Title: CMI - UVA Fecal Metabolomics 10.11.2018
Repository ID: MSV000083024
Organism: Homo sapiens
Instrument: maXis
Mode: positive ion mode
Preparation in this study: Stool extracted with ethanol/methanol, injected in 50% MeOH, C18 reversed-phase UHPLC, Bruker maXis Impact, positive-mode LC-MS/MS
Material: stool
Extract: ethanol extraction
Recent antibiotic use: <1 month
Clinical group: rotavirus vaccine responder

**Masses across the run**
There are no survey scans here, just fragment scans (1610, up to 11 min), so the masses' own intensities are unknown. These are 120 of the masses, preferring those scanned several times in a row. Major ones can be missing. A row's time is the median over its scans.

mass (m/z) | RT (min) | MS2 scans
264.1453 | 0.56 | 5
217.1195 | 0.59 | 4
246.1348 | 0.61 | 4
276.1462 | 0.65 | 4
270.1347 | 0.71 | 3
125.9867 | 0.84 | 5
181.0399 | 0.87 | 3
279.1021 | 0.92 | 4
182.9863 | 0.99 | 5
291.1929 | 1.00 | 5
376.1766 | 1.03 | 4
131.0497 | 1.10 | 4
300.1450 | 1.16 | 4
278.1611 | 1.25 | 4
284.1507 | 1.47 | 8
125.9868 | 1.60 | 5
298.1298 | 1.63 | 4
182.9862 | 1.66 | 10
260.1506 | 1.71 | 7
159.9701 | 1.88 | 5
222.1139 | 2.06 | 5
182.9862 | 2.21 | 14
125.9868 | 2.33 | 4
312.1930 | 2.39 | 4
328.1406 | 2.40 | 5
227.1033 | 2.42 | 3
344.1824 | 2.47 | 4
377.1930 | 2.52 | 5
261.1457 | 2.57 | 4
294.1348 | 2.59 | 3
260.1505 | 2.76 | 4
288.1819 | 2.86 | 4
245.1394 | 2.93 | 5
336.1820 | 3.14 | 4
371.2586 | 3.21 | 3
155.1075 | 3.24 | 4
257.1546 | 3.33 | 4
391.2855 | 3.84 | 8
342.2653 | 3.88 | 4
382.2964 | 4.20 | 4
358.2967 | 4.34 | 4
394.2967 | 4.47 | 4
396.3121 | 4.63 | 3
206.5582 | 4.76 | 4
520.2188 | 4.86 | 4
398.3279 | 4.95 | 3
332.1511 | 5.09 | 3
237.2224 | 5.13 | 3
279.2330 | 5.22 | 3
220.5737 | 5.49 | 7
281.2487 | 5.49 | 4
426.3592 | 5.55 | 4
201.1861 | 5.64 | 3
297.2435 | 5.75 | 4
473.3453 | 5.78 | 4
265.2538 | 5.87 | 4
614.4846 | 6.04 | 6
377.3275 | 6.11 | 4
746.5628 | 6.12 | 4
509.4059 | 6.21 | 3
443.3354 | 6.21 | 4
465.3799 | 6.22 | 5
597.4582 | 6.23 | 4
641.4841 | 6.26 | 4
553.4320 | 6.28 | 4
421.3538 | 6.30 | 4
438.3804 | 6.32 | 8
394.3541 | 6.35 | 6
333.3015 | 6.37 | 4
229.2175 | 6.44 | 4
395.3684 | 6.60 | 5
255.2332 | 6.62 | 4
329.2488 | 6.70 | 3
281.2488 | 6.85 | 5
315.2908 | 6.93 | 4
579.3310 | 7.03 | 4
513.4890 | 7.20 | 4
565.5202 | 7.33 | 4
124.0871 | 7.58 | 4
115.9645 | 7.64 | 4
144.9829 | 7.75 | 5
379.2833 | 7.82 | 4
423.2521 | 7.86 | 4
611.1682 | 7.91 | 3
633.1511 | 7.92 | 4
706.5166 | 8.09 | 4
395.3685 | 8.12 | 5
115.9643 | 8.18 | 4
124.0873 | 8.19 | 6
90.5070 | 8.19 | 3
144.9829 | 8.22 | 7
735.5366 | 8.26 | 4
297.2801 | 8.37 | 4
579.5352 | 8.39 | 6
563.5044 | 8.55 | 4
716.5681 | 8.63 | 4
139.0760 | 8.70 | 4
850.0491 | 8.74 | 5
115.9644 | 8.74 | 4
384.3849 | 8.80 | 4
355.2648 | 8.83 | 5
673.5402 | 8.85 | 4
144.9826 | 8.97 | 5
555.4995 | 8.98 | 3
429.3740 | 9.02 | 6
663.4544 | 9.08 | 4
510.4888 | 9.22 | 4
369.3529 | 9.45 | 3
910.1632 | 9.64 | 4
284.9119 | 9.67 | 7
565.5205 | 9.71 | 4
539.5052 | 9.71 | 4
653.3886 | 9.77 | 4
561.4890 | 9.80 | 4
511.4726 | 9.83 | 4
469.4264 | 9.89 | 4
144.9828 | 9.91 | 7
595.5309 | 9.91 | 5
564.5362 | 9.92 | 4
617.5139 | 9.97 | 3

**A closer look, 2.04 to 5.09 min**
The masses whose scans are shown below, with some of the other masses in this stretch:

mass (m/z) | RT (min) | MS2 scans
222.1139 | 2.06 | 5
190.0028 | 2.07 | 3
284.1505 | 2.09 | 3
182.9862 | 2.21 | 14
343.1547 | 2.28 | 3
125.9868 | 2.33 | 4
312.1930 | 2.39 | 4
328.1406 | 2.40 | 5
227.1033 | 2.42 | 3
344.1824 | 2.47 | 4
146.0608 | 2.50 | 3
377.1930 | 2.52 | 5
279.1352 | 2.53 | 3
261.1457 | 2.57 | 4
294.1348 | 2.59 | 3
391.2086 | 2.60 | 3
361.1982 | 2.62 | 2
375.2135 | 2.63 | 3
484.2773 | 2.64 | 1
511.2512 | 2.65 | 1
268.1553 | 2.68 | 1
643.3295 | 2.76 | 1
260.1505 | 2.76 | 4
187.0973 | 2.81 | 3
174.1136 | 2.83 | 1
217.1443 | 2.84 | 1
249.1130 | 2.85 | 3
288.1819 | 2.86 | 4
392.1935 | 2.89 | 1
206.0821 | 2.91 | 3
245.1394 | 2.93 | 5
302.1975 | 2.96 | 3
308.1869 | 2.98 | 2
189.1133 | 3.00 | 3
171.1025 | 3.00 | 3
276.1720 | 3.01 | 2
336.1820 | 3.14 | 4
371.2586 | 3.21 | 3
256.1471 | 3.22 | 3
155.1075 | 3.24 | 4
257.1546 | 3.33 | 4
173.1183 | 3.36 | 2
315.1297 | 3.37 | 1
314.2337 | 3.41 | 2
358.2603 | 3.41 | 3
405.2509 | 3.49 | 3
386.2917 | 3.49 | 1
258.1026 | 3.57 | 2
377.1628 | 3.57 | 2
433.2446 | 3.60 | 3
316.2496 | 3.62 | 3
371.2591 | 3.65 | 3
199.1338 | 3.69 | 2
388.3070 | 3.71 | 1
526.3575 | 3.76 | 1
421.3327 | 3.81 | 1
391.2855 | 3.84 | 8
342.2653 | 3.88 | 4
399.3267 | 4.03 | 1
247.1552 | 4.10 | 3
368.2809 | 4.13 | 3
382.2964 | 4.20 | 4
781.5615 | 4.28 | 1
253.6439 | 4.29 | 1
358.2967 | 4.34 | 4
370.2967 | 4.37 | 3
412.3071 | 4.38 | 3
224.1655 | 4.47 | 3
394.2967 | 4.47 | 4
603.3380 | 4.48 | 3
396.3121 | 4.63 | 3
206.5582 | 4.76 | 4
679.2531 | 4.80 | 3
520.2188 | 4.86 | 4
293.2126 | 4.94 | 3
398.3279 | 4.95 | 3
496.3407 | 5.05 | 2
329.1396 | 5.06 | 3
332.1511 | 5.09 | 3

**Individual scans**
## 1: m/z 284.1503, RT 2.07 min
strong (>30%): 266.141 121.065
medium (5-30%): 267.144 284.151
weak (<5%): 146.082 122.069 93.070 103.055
C14H22NO5+; most likely C14H21NO5 as [M+H]+. No structure assigned. Estimated probability 0.91.
Peak assignments: 121.065 = C8H9O+; 146.082 = C6H12NO3+; 266.141 = C14H20NO4+; 284.151 = precursor

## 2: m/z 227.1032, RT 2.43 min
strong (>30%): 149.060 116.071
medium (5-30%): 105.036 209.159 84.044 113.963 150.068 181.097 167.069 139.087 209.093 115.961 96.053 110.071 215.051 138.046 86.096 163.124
Ion formula C10H15N2O4+; adduct and structure open. Estimated probability 0.93.
Possible structures for C10H14N2O4 [M+H]+ (probability): Carbidopa, CC(Cc1ccc(O)c(O)c1)(NN)C(=O)O 13%; C=C(NC(C)=O)C(=O)N1CCCC1C(=O)O (in silico) 3%; none of these 84%
Peak assignments: 84.044 = C4H6NO+; 86.096 = C5H12N+; 116.071 = C5H10NO2+; 139.087 = C7H11N2O+; 149.060 = C9H9O2+; 150.068 = C9H10O2+•; 209.093 = C10H13N2O3+

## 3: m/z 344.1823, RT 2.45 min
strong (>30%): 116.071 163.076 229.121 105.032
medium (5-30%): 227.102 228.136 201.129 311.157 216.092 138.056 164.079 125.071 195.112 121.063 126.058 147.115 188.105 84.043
Ion formula C15H26N3O6+; adduct and structure open. Estimated probability 0.93.
Possible structures for C15H25N3O6 [M+H]+ (probability): Glu-Val-Pro, CC(C)C(NC(=O)C(N)CCC(=O)O)C(=O)N1CCCC1C(=O)O 14%; Asp-Ile-Pro, CCC(C)C(NC(=O)C(N)CC(=O)O)C(=O)N1CCCC1C(=O)O 13%; Asp-Leu-Pro, CC(C)CC(NC(=O)C(N)CC(=O)O)C(=O)N1CCCC1C(=O)O 10%; none of these 63%
Peak assignments: 105.032 = C5H3N3+•; 116.071 = C5H10NO2+; 125.071 = C6H9N2O+; 138.056 = C7H8NO2+; 163.076 = C10H11O2+; 201.129 = C14H17O+; 228.136 = C10H18N3O3+; 229.121 = C13H15N3O+•

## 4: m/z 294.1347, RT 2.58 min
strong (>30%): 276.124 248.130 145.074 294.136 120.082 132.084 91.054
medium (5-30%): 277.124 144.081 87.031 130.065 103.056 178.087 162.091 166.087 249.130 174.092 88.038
Ion formula C15H20NO5+; adduct and structure open. Estimated probability 0.99.
Peak assignments: 91.054 = C7H7+; 120.082 = C8H10N+; 130.065 = C9H8N+; 144.081 = C10H10N+; 162.091 = C10H12NO+; 166.087 = C9H12NO2+; 174.092 = C11H12NO+; 178.087 = C10H12NO2+; 276.124 = C15H18NO4+; 294.136 = precursor

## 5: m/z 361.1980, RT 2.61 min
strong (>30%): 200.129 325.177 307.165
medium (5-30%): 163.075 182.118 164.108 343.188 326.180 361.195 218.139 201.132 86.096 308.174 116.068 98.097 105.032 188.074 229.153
C16H29N2O7+; most likely C16H28N2O7 as [M+H]+. No structure assigned. Estimated probability 0.75. Likely class: Carboxylic acids and derivatives.
Peak assignments: 86.096 = C5H12N+; 98.097 = C6H12N+; 163.075 = C10H11O2+; 164.108 = C10H14NO+; 182.118 = C10H16NO2+; 200.129 = C10H18NO3+; 218.139 = C10H20NO4+; 307.165 = C16H23N2O4+; 308.174 = C16H24N2O4+•; 325.177 = C16H25N2O5+; 343.188 = C16H27N2O6+; 361.195 = precursor

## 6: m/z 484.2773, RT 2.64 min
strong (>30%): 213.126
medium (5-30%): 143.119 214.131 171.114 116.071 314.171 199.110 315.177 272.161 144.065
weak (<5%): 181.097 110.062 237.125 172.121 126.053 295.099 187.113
C22H38N5O7+; most likely C22H37N5O7 as [M+H]+. No structure assigned.

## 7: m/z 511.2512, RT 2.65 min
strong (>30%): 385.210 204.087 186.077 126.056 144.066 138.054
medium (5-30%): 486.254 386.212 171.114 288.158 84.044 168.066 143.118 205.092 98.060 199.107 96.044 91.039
Low-mass fragments fit 171.114 C8H15N2O2+, 144.066 C6H10NO3+, 126.056 C6H8NO2+, 91.039 C3H7O3+, 84.044 C4H6NO+.

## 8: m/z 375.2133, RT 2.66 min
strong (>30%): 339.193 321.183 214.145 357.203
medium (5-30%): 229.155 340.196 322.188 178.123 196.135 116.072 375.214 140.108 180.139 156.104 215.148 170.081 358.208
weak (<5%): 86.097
Ion formula C17H31N2O7+; adduct and structure open. May be an in-source fragment. Estimated probability 0.96.
Peak assignments: 86.097 = C5H12N+; 116.072 = C5H10NO2+; 140.108 = C8H14NO+; 178.123 = C11H16NO+; 180.139 = C11H18NO+; 214.145 = C11H20NO3+; 229.155 = C11H21N2O3+; 321.183 = C17H25N2O4+; 339.193 = C17H27N2O5+; 357.203 = C17H29N2O6+; 375.214 = precursor

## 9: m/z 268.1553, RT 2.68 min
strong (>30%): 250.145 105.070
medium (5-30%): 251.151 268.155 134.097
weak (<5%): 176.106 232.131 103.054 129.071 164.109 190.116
C14H22NO4+; most likely C14H21NO4 as [M+H]+. No structure assigned. Estimated probability 0.93.
Possible structures for C14H21NO4 [M+H]+ (probability): CC1OC(O)C(NCCc2ccccc2)C(O)C1O (in silico) 11%; 2-methyl-6-(2-phenylethylamino)oxane-3,4,5-triol, CC1OC(NCCc2ccccc2)C(O)C(O)C1O 5%; none of these 84%
Peak assignments: 105.070 = C8H9+; 134.097 = C9H12N+; 250.145 = C14H20NO3+; 268.155 = precursor

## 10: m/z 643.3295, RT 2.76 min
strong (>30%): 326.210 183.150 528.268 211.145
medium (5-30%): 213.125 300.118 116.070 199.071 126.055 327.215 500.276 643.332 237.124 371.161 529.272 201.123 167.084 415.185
Low-mass fragments fit 126.055 C6H8NO2+.

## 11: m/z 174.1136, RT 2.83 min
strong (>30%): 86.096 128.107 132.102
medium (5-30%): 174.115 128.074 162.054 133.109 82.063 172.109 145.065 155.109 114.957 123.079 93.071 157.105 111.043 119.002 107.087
C8H16NO3+; most likely C8H15NO3 as [M+H]+. No structure assigned. Estimated probability 0.94.
Possible structures for C8H15NO3 [M+H]+ (probability): N-acetyl-l-leucine, CC(=O)NC(CC(C)C)C(=O)O 26%; N-Acetyl-allo-isoleucine, CCC(C)C(NC(C)=O)C(=O)O 16%; N-acetyl-d-norleucine, CCCCC(NC(C)=O)C(=O)O 5%; none of these 53%
Peak assignments: 86.096 = C5H12N+; 128.107 = C7H14NO+; 132.102 = C6H14NO2+

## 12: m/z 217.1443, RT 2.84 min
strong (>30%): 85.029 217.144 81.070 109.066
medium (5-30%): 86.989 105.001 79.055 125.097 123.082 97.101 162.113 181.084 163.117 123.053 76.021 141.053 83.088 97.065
Ion formula C11H21O4+; adduct and structure open. Estimated probability 0.99.
Possible structures for C11H20O4 [M+H]+ (probability): Dimethyl azelate, COC(=O)CCCCCCCC(=O)OC 25%; Xylariolide A, CCC(C)C(O)C1(C)OC(=O)C(C)C1O 3%; none of these 72%
Peak assignments: 79.055 = C6H7+; 81.070 = C6H9+; 85.029 = C4H5O2+; 97.065 = C6H9O+; 109.066 = C7H9O+; 123.082 = C8H11O+; 125.097 = C8H13O+; 217.144 = precursor

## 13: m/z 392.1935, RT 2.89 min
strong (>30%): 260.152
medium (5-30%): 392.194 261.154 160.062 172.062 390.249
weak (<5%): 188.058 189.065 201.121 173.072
C18H26N5O5+; most likely C18H25N5O5 as [M+H]+. No structure assigned. Estimated probability 0.94. Likely class: Purine nucleosides.
Possible structures for C18H25N5O5 [M+H]+ (probability): CCCCCC(O)c1cnc2c3ncn(C4OC(CO)C(O)C4O)c3ncn12 (in silico) 19%; CCCCCC(O)C#Cc1nc(N)c2ncn(C3OC(CO)C(O)C3O)c2n1 12%; none of these 69%
Peak assignments: 172.062 = C8H6N5+; 188.058 = C8H6N5O+; 260.152 = C13H18N5O+; 392.194 = precursor

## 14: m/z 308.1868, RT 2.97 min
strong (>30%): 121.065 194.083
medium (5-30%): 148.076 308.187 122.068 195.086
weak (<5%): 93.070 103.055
C17H26NO4+; most likely C17H25NO4 as [M+H]+. No structure assigned. Estimated probability 0.99. Likely class: Carboxylic acids and derivatives.
Possible structures for C17H25NO4 [M+H]+ (probability): CCCCCC(=O)CC(NCCc1ccc(O)cc1)C(=O)O (in silico) 17%; none of these 83%
Peak assignments: 93.070 = C7H9+; 121.065 = C8H9O+; 148.076 = C9H10NO+; 194.083 = C10H12NO3+; 308.187 = precursor

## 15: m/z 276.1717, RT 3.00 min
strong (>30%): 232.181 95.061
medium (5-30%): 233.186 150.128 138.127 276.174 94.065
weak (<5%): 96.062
Ion formula C15H22N3O2+; adduct and structure open. Estimated probability 0.95.
Possible structures for C15H21N3O2 [M+H]+ (probability): CCCCCc1cccn1C(Cc1cnc[nH]1)C(=O)O (in silico) 12%; none of these 88%
Peak assignments: 94.065 = C6H8N+; 95.061 = C5H7N2+; 138.127 = C9H16N+; 150.128 = C10H16N+; 232.181 = C14H22N3+; 276.174 = precursor

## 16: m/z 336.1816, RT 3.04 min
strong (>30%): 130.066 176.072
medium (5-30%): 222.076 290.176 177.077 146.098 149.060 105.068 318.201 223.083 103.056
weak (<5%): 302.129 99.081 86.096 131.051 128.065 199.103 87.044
C18H26NO5+; most likely C18H25NO5 as [M+H]+. No structure assigned. Estimated probability 0.95.
Possible structures for C18H25NO5 [M+H]+ (probability): CCCCCC(=O)CC(NC(Cc1ccccc1)C(=O)O)C(=O)O (in silico) 17%; none of these 83%
Peak assignments: 87.044 = C4H7O2+; 99.081 = C6H11O+; 130.066 = C9H8N+; 146.098 = C10H12N+; 149.060 = C9H9O2+; 176.072 = C10H10NO2+; 222.076 = C11H12NO4+; 290.176 = C17H24NO3+

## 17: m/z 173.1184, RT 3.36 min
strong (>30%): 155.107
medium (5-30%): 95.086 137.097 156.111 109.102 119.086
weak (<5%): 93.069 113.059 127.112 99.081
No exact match. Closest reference: delta-Decalactone, CCCCCC1CCCC(=O)O1 ([M+H]+ 171.1380), shifted by +1.9793 (+O -CH2). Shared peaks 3, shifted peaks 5. Ion C9H17O3+, neutral C9H16O3. The formula is firmer than the structure.
Peak assignments: 95.086 = C7H11+; 109.102 = C8H13+; 127.112 = C8H15O+; 137.097 = C9H13O+; 155.107 = C9H15O2+

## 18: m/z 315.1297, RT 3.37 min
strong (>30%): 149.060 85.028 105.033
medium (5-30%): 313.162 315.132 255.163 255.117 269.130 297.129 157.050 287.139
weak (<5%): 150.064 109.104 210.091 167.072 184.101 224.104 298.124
Low-mass fragments fit 85.028 C4H5O2+.

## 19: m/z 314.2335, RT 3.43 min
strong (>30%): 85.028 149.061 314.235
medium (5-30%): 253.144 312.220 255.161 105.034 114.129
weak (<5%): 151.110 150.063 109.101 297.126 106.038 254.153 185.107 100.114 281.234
Ion formula C17H32NO4+; adduct and structure open. Estimated probability 0.99. Likely class: Fatty Acyls.
Peak assignments: 85.028 = C4H5O2+; 105.034 = C7H5O+; 114.129 = C7H16N+; 149.061 = C9H9O2+; 255.161 = C14H23O4+; 314.235 = precursor

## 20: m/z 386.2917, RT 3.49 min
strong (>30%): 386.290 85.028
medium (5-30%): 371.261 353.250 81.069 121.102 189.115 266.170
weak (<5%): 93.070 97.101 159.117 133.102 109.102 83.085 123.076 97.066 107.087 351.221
Best ion formula, uncertain: C21H40NO5+. Estimated probability 0.83. Likely class: Fatty Acyls.
Peak assignments: 83.085 = C6H11+; 85.028 = C4H5O2+; 93.070 = C7H9+; 97.066 = C6H9O+; 97.101 = C7H13+; 107.087 = C8H11+; 109.102 = C8H13+; 121.102 = C9H13+; 133.102 = C10H13+; 159.117 = C12H15+; 189.115 = C12H15NO+•; 386.290 = precursor

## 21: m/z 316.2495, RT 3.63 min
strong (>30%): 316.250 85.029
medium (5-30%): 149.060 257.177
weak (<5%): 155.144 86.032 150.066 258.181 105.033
Ion formula C17H34NO4+; adduct and structure open. Estimated probability 1.00. Likely class: Fatty Acyls.
Peak assignments: 85.029 = C4H5O2+; 149.060 = C9H9O2+; 155.144 = C10H19O+; 316.250 = precursor

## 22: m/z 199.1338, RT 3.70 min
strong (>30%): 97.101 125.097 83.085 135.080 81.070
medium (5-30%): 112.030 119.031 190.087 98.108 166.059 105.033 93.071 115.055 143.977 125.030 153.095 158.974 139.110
Ion formula C11H19O3+; adduct and structure open. Estimated probability 0.97.
Peak assignments: 81.070 = C6H9+; 83.085 = C6H11+; 93.071 = C7H9+; 97.101 = C7H13+; 115.055 = C9H7+; 125.097 = C8H13O+; 135.080 = C9H11O+

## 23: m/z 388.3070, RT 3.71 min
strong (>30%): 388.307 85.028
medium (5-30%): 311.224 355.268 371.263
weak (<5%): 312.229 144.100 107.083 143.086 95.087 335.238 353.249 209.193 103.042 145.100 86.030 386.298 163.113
Ion formula C21H42NO5+; adduct and structure open. Estimated probability 0.95. Likely class: Fatty Acyls.
Peak assignments: 85.028 = C4H5O2+; 143.086 = C11H11+; 311.224 = C18H31O4+; 388.307 = precursor

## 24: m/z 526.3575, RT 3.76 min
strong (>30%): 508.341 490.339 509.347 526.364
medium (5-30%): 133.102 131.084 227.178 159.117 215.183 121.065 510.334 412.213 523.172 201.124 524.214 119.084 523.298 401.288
Best ion formula, uncertain: C29H52NO5S+.

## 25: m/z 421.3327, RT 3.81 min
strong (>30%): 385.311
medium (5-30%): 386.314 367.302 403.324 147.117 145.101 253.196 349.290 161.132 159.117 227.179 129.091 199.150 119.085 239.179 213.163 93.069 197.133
Ion formula C26H45O4+; adduct and structure open. Estimated probability 1.00.
Peak assignments: 93.069 = C7H9+; 119.085 = C9H11+; 129.091 = C7H13O2+; 145.101 = C11H13+; 147.117 = C11H15+; 159.117 = C12H15+; 161.132 = C12H17+; 197.133 = C15H17+; 349.290 = C26H37+; 367.302 = C26H39O+; 385.311 = C26H41O2+; 403.324 = C26H43O3+

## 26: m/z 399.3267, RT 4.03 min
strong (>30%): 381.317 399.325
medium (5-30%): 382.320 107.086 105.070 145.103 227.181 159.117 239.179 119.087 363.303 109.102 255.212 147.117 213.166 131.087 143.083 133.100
Ion formula C27H43O2+; adduct and structure open. Estimated probability 1.00.
Possible structures for C27H44O3 [M+H-H2O]+ (probability): Secalciferol, C=C1CCC(O)CC1=CC=C1CCCC2(C)C1CCC2C(C)CCC(O)C(C)(C)O 18%; C=C1CCC(O)CC1=CC=C1CCCC2(C)C1CCC2C(C)CCCC(C)(O)CO 3%; none of these 79%
Peak assignments: 105.070 = C8H9+; 107.086 = C8H11+; 109.102 = C8H13+; 119.087 = C9H11+; 145.103 = C11H13+; 147.117 = C11H15+; 159.117 = C12H15+; 227.181 = C17H23+; 255.212 = C19H27+; 381.317 = C27H41O+; 399.325 = precursor

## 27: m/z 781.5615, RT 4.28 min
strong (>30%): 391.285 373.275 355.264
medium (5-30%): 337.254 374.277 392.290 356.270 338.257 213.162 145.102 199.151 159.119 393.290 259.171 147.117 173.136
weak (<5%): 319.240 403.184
Ion formula C48H77O8+; adduct and structure open. Estimated probability 1.00. Likely class: Steroids and steroid derivatives.
Peak assignments: 145.102 = C11H13+; 147.117 = C11H15+; 259.171 = C17H23O2+; 337.254 = C24H33O+; 355.264 = C24H35O2+; 373.275 = C24H37O3+; 391.285 = C24H39O4+

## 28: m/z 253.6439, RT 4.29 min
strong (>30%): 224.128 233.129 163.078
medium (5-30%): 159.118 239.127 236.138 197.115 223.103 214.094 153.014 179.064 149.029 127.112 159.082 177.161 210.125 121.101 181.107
Unassigned.

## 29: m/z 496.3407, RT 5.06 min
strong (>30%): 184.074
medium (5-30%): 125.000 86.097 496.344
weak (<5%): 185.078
Ion formula C24H51NO7P+; adduct and structure open. Estimated probability 1.00. Likely class: Glycerophospholipids.
Peak assignments: 86.097 = C5H12N+; 125.000 = C2H6O4P+; 184.074 = C5H15NO4P+; 496.344 = precursor

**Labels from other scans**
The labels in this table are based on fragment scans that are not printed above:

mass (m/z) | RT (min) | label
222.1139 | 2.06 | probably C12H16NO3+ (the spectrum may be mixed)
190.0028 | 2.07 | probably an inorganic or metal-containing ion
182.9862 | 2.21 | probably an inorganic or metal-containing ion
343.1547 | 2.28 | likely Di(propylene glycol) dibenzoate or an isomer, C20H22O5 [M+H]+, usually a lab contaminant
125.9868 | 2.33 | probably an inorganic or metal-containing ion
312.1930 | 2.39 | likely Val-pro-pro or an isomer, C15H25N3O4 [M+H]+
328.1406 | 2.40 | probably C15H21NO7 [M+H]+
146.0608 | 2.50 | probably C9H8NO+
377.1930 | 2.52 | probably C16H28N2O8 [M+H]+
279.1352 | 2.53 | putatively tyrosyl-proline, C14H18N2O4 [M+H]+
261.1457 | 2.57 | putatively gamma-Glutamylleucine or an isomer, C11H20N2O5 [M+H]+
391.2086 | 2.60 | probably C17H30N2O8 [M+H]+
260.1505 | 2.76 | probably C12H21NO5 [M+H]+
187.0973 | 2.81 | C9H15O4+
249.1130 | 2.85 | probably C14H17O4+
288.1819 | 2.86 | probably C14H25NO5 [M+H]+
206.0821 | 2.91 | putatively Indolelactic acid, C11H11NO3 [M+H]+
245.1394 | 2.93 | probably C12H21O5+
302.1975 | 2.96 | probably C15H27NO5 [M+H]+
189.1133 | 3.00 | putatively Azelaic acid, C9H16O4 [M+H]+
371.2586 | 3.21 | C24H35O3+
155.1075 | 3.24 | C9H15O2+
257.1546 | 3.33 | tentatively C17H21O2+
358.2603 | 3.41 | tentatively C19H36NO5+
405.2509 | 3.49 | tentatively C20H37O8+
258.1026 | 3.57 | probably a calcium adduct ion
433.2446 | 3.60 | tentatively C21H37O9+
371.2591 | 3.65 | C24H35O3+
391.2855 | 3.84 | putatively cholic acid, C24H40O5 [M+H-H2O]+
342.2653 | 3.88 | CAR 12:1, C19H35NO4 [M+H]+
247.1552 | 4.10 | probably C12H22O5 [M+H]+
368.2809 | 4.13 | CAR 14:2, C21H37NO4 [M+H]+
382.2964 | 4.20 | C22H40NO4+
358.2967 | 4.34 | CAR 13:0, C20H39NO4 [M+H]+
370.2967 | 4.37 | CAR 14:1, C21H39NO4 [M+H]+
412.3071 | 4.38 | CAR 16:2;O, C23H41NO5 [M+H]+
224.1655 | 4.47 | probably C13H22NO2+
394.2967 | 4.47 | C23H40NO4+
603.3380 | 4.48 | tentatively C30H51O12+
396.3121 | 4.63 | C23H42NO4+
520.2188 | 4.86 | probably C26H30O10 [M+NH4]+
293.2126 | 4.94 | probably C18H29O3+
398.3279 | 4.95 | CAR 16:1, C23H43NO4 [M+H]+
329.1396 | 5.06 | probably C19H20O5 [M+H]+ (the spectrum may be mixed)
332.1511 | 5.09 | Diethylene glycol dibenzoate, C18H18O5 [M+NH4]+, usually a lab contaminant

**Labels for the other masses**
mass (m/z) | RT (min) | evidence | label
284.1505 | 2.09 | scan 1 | probably C14H21NO5 [M+H]+
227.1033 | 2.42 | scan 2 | C10H15N2O4+
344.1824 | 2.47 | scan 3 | C15H26N3O6+
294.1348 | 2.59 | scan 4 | C15H20NO5+
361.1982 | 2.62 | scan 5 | probably C16H28N2O7 [M+H]+
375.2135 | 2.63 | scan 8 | C17H31N2O7+
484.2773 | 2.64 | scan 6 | probably C22H37N5O7 [M+H]+
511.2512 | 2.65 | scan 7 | unlabelled
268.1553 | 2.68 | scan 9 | probably C14H21NO4 [M+H]+
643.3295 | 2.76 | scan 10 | unlabelled
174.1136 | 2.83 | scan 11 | probably C8H15NO3 [M+H]+
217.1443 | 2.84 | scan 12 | C11H21O4+
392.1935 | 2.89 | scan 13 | probably C18H25N5O5 [M+H]+
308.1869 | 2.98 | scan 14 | probably C17H25NO4 [M+H]+
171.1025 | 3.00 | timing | probably [M+H-H2O]+ of the molecule that gives 189.1133 (putatively Azelaic acid)
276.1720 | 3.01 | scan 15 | C15H22N3O2+
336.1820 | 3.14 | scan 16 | probably C18H25NO5 [M+H]+
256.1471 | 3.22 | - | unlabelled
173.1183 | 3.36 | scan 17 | probably C9H16O3 [M+H]+
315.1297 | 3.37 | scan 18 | unlabelled
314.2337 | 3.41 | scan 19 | C17H32NO4+
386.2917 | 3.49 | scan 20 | tentatively C21H40NO5+
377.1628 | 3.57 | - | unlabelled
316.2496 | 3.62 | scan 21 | C17H34NO4+
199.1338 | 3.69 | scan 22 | C11H19O3+
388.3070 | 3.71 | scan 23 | C21H42NO5+
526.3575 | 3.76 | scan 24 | tentatively C29H52NO5S+
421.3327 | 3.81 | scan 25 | C26H45O4+
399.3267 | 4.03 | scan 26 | C27H43O2+
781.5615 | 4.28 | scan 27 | C48H77O8+
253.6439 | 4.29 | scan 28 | unlabelled
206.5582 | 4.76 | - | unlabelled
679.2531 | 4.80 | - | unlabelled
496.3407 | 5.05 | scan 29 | C24H51NO7P+

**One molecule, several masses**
- At 3.00 min, 2 masses probably come from one molecule, putatively Azelaic acid (C9H16O4): 189.1133 [M+H]+ and 171.1025 [M+H-H2O]+.